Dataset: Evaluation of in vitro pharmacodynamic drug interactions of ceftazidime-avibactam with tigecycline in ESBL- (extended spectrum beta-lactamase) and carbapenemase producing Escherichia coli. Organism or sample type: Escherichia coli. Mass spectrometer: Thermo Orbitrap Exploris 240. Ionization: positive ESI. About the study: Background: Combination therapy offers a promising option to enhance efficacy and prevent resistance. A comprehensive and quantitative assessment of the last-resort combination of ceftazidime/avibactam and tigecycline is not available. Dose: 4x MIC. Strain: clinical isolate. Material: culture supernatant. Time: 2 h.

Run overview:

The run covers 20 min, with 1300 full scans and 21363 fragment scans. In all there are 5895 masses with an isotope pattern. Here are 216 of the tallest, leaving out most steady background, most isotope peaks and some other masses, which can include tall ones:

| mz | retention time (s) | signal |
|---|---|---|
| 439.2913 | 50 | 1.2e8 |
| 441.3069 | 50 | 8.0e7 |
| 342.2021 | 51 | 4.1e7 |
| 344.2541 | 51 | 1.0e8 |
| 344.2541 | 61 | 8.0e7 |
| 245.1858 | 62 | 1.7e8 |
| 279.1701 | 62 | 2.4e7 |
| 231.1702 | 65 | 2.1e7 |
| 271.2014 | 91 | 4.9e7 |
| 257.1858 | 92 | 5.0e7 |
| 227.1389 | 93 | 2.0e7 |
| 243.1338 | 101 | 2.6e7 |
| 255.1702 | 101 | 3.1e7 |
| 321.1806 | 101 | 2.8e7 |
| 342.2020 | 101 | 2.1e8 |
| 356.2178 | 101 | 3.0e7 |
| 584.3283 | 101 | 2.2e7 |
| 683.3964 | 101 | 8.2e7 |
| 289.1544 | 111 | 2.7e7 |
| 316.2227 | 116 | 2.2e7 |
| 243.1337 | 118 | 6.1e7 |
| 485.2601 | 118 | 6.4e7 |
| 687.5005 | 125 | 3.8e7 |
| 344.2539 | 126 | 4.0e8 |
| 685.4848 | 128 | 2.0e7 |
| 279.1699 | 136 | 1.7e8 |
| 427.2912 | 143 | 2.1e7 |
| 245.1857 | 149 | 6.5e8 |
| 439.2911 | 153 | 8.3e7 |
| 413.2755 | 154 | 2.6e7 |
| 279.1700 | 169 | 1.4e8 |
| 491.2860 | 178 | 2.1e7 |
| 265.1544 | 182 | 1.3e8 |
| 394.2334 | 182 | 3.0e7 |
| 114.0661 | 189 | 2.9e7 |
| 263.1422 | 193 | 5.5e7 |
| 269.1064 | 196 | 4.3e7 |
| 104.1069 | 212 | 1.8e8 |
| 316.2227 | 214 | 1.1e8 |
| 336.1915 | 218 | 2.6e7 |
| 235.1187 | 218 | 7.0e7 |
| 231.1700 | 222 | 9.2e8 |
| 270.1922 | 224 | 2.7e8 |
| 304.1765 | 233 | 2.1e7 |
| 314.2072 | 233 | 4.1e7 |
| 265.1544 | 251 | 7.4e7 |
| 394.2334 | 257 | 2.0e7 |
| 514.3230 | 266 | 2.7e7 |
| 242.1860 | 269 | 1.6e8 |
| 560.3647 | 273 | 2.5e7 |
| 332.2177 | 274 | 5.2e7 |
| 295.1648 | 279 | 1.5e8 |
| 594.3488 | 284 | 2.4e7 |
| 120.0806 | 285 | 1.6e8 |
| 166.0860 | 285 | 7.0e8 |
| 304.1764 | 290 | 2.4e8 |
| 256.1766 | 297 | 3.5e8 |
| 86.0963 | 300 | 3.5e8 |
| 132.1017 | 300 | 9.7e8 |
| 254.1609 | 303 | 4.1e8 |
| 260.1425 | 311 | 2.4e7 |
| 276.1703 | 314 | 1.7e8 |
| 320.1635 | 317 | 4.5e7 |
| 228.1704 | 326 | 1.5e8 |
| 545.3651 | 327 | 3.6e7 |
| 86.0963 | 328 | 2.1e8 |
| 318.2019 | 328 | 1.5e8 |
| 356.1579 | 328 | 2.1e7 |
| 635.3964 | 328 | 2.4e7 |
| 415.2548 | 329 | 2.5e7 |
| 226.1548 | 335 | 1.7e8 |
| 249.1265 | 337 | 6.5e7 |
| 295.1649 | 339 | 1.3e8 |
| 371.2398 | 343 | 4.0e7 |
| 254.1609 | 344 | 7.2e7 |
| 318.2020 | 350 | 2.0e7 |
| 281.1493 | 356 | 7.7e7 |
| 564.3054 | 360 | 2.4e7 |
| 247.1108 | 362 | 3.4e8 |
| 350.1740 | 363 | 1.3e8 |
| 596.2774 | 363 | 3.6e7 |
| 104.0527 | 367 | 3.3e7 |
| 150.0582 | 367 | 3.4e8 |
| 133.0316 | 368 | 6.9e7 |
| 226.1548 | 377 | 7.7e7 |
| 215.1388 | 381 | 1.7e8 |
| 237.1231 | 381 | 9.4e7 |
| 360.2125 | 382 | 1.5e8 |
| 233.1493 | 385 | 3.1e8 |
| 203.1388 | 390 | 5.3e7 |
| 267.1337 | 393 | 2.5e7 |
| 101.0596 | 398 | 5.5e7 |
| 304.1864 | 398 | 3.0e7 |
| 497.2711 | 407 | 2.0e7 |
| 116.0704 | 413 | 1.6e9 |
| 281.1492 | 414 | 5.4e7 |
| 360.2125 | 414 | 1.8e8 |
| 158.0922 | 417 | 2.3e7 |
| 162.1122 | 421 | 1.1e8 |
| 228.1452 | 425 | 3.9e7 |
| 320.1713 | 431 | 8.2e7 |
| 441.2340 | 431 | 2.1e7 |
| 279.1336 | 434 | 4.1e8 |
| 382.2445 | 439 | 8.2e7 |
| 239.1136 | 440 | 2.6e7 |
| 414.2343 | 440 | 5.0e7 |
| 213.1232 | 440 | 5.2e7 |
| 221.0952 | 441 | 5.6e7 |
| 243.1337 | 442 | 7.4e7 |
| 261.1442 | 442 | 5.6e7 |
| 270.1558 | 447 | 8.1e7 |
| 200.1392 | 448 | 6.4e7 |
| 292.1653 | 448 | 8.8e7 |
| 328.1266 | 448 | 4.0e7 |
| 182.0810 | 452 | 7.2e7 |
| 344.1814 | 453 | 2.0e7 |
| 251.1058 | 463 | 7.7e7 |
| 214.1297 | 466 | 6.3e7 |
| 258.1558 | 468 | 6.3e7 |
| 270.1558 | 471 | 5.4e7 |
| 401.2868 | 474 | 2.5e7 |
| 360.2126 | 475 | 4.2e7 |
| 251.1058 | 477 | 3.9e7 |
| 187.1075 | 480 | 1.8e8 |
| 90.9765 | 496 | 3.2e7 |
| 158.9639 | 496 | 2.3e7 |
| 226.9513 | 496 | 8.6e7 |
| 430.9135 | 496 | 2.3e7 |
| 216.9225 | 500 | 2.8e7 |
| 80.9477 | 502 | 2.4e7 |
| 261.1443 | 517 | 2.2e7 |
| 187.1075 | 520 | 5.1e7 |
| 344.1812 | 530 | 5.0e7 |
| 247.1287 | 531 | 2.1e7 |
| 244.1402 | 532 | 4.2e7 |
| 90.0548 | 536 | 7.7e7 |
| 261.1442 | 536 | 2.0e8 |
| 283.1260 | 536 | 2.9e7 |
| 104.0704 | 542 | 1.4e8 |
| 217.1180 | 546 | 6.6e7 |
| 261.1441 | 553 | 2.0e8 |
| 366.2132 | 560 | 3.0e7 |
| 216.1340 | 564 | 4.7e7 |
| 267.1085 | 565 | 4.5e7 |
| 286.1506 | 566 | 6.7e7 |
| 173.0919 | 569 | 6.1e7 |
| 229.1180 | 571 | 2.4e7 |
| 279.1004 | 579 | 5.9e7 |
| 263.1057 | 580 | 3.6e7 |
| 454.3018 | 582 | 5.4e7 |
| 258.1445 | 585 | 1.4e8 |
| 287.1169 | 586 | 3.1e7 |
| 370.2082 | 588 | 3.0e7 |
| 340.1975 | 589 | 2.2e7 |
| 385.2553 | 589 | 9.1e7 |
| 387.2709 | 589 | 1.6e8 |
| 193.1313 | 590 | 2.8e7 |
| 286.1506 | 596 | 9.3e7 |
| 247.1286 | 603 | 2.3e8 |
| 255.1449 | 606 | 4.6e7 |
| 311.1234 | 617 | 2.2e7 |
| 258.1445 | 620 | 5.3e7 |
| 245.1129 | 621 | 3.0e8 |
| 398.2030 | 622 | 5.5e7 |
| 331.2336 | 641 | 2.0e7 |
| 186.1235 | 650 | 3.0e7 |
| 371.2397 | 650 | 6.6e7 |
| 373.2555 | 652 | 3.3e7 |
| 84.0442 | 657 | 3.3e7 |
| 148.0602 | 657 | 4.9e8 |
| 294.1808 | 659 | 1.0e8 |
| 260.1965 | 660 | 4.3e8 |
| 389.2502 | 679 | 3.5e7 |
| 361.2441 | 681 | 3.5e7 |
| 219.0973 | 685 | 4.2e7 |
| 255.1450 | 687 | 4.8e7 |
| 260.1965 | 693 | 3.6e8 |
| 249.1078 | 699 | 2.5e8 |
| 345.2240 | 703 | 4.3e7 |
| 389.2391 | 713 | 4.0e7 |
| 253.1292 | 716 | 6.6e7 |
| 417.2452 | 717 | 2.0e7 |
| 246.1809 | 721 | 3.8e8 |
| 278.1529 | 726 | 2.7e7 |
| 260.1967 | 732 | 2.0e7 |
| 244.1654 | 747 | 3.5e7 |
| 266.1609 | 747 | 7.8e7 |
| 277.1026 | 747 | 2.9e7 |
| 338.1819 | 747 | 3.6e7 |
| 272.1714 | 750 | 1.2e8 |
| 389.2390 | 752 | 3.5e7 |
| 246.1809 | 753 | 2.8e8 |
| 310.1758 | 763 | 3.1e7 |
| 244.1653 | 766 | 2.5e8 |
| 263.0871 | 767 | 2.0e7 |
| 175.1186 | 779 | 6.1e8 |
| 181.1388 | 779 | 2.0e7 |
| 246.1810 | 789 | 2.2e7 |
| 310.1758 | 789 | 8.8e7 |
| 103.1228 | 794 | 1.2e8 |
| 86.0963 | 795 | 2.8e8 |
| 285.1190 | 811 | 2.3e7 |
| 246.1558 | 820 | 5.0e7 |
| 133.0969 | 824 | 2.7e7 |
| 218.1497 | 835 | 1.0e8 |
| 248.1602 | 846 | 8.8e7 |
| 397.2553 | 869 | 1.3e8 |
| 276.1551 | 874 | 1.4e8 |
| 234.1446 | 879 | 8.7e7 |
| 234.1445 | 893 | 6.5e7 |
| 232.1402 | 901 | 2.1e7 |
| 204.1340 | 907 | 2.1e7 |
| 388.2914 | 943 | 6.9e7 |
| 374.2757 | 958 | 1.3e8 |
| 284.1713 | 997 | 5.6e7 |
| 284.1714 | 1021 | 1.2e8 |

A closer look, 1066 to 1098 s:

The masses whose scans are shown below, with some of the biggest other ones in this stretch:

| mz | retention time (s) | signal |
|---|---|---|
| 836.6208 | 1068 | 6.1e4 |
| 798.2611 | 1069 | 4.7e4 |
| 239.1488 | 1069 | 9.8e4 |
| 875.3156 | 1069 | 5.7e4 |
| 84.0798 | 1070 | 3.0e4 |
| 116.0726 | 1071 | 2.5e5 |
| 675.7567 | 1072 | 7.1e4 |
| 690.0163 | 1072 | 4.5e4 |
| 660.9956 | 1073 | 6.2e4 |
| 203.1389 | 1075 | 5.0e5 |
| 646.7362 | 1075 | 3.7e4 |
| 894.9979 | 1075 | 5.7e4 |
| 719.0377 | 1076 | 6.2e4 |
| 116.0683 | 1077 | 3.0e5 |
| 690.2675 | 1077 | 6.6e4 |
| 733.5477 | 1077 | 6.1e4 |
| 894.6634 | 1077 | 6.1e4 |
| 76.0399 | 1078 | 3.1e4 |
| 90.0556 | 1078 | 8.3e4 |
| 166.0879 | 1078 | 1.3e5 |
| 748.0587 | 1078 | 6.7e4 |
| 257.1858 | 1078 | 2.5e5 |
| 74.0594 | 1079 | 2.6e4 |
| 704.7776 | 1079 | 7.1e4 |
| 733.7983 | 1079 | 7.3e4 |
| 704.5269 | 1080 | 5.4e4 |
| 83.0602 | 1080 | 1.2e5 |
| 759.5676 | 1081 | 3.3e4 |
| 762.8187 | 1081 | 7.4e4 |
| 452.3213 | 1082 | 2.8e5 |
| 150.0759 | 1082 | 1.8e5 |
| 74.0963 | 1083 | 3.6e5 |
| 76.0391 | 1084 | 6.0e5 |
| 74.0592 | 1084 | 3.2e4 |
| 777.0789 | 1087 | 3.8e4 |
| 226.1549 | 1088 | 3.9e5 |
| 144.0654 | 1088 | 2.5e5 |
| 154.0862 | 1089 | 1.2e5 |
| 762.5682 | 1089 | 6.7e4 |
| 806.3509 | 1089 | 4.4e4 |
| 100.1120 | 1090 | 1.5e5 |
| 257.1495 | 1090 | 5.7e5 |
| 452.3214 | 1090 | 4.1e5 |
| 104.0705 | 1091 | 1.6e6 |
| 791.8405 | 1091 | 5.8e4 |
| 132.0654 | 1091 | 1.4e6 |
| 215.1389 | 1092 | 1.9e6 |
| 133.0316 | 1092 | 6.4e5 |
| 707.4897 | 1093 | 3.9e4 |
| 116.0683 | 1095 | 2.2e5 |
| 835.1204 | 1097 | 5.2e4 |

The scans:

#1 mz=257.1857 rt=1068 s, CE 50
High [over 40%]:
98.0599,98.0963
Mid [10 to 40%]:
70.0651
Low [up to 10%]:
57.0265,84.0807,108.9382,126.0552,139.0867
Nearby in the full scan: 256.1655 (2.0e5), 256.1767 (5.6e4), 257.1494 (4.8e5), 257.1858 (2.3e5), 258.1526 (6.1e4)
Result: Ion formula probably C13H25N2O3+. The spectrum may be mixed.
Annotated peaks:
70.0651: C4H8N+ (loss of C9H17NO3)
84.0807: C5H10N+ (loss of C8H15NO3)
98.0599: C5H8NO+ (loss of C8H17NO2)
98.0963: C6H12N+ (loss of C7H13NO3)
126.0552: C6H8NO2+ (loss of C7H17NO)
139.0867: C7H11N2O+ (loss of C6H14O2)

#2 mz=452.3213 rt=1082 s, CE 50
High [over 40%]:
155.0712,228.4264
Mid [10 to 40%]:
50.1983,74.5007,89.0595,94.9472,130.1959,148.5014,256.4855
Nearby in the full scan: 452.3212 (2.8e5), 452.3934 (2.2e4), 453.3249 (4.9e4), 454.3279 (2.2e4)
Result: Ion formula probably C22H46NO8+. Some main peaks are unassigned, so the spectrum may be mixed.

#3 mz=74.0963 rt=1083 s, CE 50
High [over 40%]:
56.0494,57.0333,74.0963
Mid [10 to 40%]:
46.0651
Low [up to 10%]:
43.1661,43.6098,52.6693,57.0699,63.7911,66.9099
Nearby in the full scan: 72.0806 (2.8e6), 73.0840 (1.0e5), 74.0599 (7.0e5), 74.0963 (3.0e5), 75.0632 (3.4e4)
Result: Likely formula C4H11N ([M+H]+, ion C4H12N+). The spectrum may be mixed.

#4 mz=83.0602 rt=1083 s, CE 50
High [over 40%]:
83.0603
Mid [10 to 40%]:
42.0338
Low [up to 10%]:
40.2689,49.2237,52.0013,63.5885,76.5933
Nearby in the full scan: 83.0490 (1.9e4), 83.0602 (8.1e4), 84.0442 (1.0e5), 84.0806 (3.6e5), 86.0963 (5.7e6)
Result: Ion formula C4H7N2+; adduct and structure open.

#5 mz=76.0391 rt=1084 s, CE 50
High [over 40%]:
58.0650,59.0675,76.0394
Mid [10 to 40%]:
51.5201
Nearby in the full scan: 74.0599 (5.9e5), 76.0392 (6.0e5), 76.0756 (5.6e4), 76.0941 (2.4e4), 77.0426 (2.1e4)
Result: Ion formula probably C2H6NO2+.

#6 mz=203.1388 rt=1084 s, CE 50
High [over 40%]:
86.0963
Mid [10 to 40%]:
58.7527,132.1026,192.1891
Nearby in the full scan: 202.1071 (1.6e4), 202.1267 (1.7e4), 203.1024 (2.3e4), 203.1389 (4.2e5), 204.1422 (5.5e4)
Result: Likely formula C9H18N2O3 ([M+H]+, ion C9H19N2O3+). This scan alone may not settle the call.
Possible structures for C9H18N2O3 [M+H]+ (probability):
Ala-Leu, CC(C)CC(NC(=O)C(C)N)C(=O)O (0.48)
Ala-Ile, CCC(C)C(NC(=O)C(C)N)C(=O)O (0.09)
something else (0.43)
Annotated peaks:
86.0963: C5H12N+ (loss of C4H7NO3)
132.1026: C6H14NO2+ (loss of C3H5NO)

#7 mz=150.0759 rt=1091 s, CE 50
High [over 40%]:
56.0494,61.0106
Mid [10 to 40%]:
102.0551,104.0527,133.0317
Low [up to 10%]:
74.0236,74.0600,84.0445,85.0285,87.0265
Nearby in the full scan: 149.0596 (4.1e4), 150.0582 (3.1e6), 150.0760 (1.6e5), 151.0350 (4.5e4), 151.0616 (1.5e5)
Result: Likely formula C5H11NO4 ([M+H]+, ion C5H12NO4+). Some main peaks are unassigned, so the spectrum may be mixed. The spectrum may be mixed.

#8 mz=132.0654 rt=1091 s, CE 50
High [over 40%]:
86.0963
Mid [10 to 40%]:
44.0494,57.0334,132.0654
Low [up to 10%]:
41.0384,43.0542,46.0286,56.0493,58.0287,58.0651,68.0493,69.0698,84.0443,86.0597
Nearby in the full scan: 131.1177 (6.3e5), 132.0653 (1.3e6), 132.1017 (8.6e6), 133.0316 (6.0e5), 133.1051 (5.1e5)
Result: Ion formula C5H10NO3+; adduct and structure open. Some main peaks are unassigned, so the spectrum may be mixed. The spectrum may be mixed.

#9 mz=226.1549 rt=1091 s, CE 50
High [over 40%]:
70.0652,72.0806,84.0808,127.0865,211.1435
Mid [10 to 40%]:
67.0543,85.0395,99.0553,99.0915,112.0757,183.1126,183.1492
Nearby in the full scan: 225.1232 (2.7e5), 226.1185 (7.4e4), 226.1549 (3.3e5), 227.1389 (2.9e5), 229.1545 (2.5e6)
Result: Ion formula C11H20N3O2+; adduct and structure open.
Annotated peaks:
67.0543: C5H7+ (loss of C6H13N3O2)
70.0652: C4H8N+ (loss of C7H12N2O2)
72.0806: C4H10N+ (loss of C7H10N2O2)
84.0808: C5H10N+ (loss of C6H10N2O2)
85.0395: C3H5N2O+ (loss of C8H15NO)
99.0553: C4H7N2O+ (loss of C7H13NO)
99.0915: C5H11N2+ (loss of C6H9NO2)
112.0757: C6H10NO+ (loss of C5H10N2O)
127.0865: C6H11N2O+ (loss of C5H9NO)
183.1126: C9H15N2O2+ (loss of C2H5N)
183.1492: C10H19N2O+ (loss of HNCO)

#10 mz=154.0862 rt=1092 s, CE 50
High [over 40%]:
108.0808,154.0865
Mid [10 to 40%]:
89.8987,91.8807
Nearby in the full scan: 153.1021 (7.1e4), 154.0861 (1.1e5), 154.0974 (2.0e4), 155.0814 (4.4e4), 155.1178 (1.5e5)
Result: Likely formula C8H11NO2 ([M+H]+, ion C8H12NO2+).
Annotated peaks:
108.0808: C7H10N+ (loss of CH2O2)
154.0865: precursor

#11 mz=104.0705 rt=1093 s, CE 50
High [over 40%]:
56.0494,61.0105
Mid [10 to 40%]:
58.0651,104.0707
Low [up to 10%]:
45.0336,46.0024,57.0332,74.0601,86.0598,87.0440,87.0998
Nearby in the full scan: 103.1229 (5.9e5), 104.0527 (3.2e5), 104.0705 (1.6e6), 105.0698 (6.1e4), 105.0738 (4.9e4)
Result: Likely formula C4H9NO2 ([M+H]+, ion C4H10NO2+).
Possible structures for C4H9NO2 [M+H]+ (probability):
(3-aminooxetan-3-yl)methanol, NC1(CO)COC1 (0.11)
something else (0.89)
Annotated peaks:
56.0494: C3H6N+ (loss of CH4O2)
57.0332: C3H5O+ (loss of CH5NO)
58.0651: C3H8N+ (loss of CH2O2)
74.0601: C3H8NO+ (loss of CH2O)
87.0440: C4H7O2+ (loss of NH3)
104.0707: precursor

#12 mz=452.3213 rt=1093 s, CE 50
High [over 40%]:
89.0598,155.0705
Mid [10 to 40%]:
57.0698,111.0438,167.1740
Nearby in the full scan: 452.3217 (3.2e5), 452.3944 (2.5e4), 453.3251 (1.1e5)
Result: Tentatively Bis[2-(2-butoxyethoxy)ethyl] hexandioate, CCCCOCCOCCOC(=O)CCCCC(=O)OCCOCCOCCCC (C22H42O8, [M+NH4]+).
Possible structures for C22H42O8 [M+NH4]+ (probability):
Bis[2-(2-butoxyethoxy)ethyl] hexandioate, CCCCOCCOCCOC(=O)CCCCC(=O)OCCOCCOCCCC (0.50)
bis[2-[2-(2-methylpropoxy)ethoxy]ethyl] hexanedioate, CC(C)COCCOCCOC(=O)CCCCC(=O)OCCOCCOCC(C)C (0.04)
something else (0.46)
Annotated peaks:
57.0698: C4H9+
89.0598: C4H9O2+
111.0438: C6H7O2+
155.0705: C8H11O3+

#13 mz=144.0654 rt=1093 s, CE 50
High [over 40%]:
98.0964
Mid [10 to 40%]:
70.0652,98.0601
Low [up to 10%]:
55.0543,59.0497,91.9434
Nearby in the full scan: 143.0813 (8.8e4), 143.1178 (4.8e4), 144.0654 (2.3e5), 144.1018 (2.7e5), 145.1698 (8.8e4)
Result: Likely formula C6H9NO3 ([M+H]+, ion C6H10NO3+). Some main peaks are unassigned, so the spectrum may be mixed. The spectrum may be mixed.

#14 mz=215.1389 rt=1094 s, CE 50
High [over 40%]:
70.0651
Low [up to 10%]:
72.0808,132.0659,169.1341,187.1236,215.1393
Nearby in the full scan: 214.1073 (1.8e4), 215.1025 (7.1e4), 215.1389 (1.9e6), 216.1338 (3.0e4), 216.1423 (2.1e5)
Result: Likely H-Pro-Val-OH, CC(C)C(NC(=O)C1CCCN1)C(=O)O or a close isomer (C10H18N2O3, [M+H]+).
Annotated peaks:
70.0651: C4H8N+ (loss of C6H11NO3)
215.1393: precursor

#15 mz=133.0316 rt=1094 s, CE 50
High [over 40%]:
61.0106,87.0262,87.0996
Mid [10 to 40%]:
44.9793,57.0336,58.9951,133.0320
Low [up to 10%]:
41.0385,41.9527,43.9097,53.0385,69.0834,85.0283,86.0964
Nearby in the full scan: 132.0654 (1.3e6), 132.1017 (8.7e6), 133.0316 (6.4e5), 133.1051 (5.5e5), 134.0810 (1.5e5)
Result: Likely formula C5H8O2S ([M+H]+, ion C5H9O2S+). The spectrum may be mixed.
Possible structures for C5H8O2S [M+H]+ (probability):
3-methylsulfanyloxolan-2-one, CSC1CCOC1=O (0.19)
something else (0.81)
Annotated peaks:
41.0385: C3H5+ (loss of C2H4O2S)
44.9793: CHS+ (loss of C4H8O2)
53.0385: C4H5+ (loss of CH4O2S)
57.0336: C3H5O+ (loss of C2H4OS)
58.9951: C2H3S+ (loss of C3H6O2)
61.0106: C2H5S+ (loss of C3H4O2)
85.0283: C4H5O2+ (loss of CH4S)
87.0262: C4H7S+ (loss of CH2O2)
133.0320: precursor

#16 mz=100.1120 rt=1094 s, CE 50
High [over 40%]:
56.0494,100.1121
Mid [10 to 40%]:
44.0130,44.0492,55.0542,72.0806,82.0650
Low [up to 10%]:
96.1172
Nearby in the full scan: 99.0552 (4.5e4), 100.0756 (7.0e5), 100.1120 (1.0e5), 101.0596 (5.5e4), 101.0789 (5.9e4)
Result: Likely formula C6H13N ([M+H]+, ion C6H14N+). The spectrum may be mixed.
Possible structures for C6H13N [M+H]+ (probability):
Cyclohexylamine, NC1CCCCC1 (0.05)
4-Methylpiperidine, CC1CCNCC1 (0.05)
Hexamethyleneimine, C1CCCNCC1 (0.04)
something else (0.86)
Annotated peaks:
44.0492: C2H6N+ (loss of C4H8)
55.0542: C4H7+ (loss of C2H7N)
56.0494: C3H6N+ (loss of C3H8)
72.0806: C4H10N+ (loss of C2H4)
100.1121: precursor

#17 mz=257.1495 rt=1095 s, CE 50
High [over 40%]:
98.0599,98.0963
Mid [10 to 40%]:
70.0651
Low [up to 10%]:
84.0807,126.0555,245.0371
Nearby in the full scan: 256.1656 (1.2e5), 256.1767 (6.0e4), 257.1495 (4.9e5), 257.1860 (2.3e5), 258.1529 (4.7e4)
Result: Likely formula C12H20N2O4 ([M+H]+, ion C12H21N2O4+). Class: Carboxylic acids and derivatives.
Possible structures for C12H20N2O4 [M+H]+ (probability):
CCC(C)C(NC(=O)CN1CCCC1=O)C(=O)O (0.10)
CC(C)CC(NC(=O)C1CCCN1C=O)C(=O)O (in silico) (0.06)
CCC(C)C(NC(=O)C1CCCN1C=O)C(=O)O (in silico) (0.05)
CC(C)CC(NC(=O)CN1CCCC1=O)C(=O)O (0.03)
something else (0.76)
Annotated peaks:
70.0651: C4H8N+ (loss of C8H13NO4)
84.0807: C5H10N+ (loss of C7H11NO4)
98.0599: C5H8NO+ (loss of C7H13NO3)
98.0963: C6H12N+ (loss of C6H9NO4)
126.0555: C6H8NO2+ (loss of C6H13NO2)

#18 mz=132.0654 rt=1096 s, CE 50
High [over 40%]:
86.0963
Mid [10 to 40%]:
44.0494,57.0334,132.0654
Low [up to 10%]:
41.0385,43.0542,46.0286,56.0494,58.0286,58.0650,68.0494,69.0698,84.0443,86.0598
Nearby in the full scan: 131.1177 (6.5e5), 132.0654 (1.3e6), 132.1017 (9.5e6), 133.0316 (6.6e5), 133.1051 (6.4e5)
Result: Ion formula C5H10NO3+; adduct and structure open. Some main peaks are unassigned, so the spectrum may be mixed. The spectrum may be mixed.

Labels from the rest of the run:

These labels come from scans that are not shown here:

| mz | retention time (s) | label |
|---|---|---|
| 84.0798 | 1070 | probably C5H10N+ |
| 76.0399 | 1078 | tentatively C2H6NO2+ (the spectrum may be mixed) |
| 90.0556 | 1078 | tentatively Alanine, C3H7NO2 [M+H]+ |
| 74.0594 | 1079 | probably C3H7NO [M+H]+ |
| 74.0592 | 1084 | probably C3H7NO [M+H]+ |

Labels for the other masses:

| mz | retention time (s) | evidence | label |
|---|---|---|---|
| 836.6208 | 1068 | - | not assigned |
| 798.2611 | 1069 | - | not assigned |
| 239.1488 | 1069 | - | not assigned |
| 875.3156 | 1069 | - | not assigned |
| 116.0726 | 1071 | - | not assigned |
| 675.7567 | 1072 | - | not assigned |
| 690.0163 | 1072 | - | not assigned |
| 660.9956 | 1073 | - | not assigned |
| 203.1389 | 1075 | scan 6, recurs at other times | probably C9H18N2O3 [M+H]+ (perhaps background, or a peak's tail) |
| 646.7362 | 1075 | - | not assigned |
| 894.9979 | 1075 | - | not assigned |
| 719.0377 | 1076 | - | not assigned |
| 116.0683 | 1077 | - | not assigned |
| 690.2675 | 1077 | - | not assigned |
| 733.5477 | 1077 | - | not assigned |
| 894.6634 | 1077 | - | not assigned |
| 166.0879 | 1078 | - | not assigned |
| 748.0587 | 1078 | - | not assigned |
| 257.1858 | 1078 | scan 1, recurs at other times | tentatively C13H25N2O3+ (the spectrum may be mixed) (perhaps background, or a peak's tail) |
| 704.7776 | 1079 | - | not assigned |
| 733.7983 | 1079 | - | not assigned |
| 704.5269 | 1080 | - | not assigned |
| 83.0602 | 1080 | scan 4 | probably C4H7N2+ |
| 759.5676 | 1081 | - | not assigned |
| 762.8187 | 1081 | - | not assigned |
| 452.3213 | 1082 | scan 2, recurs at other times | tentatively C22H46NO8+ (the spectrum may be mixed) (perhaps background, or a peak's tail) |
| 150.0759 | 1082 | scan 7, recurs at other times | probably C5H11NO4 [M+H]+ (the spectrum may be mixed) (perhaps background, or a peak's tail) |
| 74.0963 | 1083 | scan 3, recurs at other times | probably C4H11N [M+H]+ (the spectrum may be mixed) (perhaps background, or a peak's tail) |
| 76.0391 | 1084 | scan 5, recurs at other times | tentatively C2H6NO2+ (perhaps background, or a peak's tail) |
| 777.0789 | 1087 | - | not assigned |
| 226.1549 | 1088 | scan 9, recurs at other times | C11H20N3O2+ (perhaps background, or a peak's tail) |
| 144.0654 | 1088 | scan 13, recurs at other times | probably C6H9NO3 [M+H]+ (the spectrum may be mixed) (perhaps background, or a peak's tail) |
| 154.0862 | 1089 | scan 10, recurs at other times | probably C8H11NO2 [M+H]+ (perhaps background, or a peak's tail) |
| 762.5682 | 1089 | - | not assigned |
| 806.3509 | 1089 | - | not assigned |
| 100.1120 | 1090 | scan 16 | probably C6H13N [M+H]+ (the spectrum may be mixed) |
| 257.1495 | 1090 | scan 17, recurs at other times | probably C12H20N2O4 [M+H]+ (perhaps background, or a peak's tail) |
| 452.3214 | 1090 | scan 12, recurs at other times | tentatively Bis[2-(2-butoxyethoxy)ethyl] hexandioate, C22H42O8 [M+NH4]+, usually a lab contaminant (perhaps background, or a peak's tail) |
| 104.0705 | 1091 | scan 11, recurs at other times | probably C4H9NO2 [M+H]+ (perhaps background, or a peak's tail) |
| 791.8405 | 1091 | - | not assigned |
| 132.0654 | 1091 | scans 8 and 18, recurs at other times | probably C5H10NO3+ (the spectrum may be mixed) (perhaps background, or a peak's tail) |
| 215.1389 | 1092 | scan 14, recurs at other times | likely H-Pro-Val-OH or an isomer, C10H18N2O3 [M+H]+ (perhaps background, or a peak's tail) |
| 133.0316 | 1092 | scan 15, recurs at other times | probably C5H8O2S [M+H]+ (the spectrum may be mixed) (perhaps background, or a peak's tail) |
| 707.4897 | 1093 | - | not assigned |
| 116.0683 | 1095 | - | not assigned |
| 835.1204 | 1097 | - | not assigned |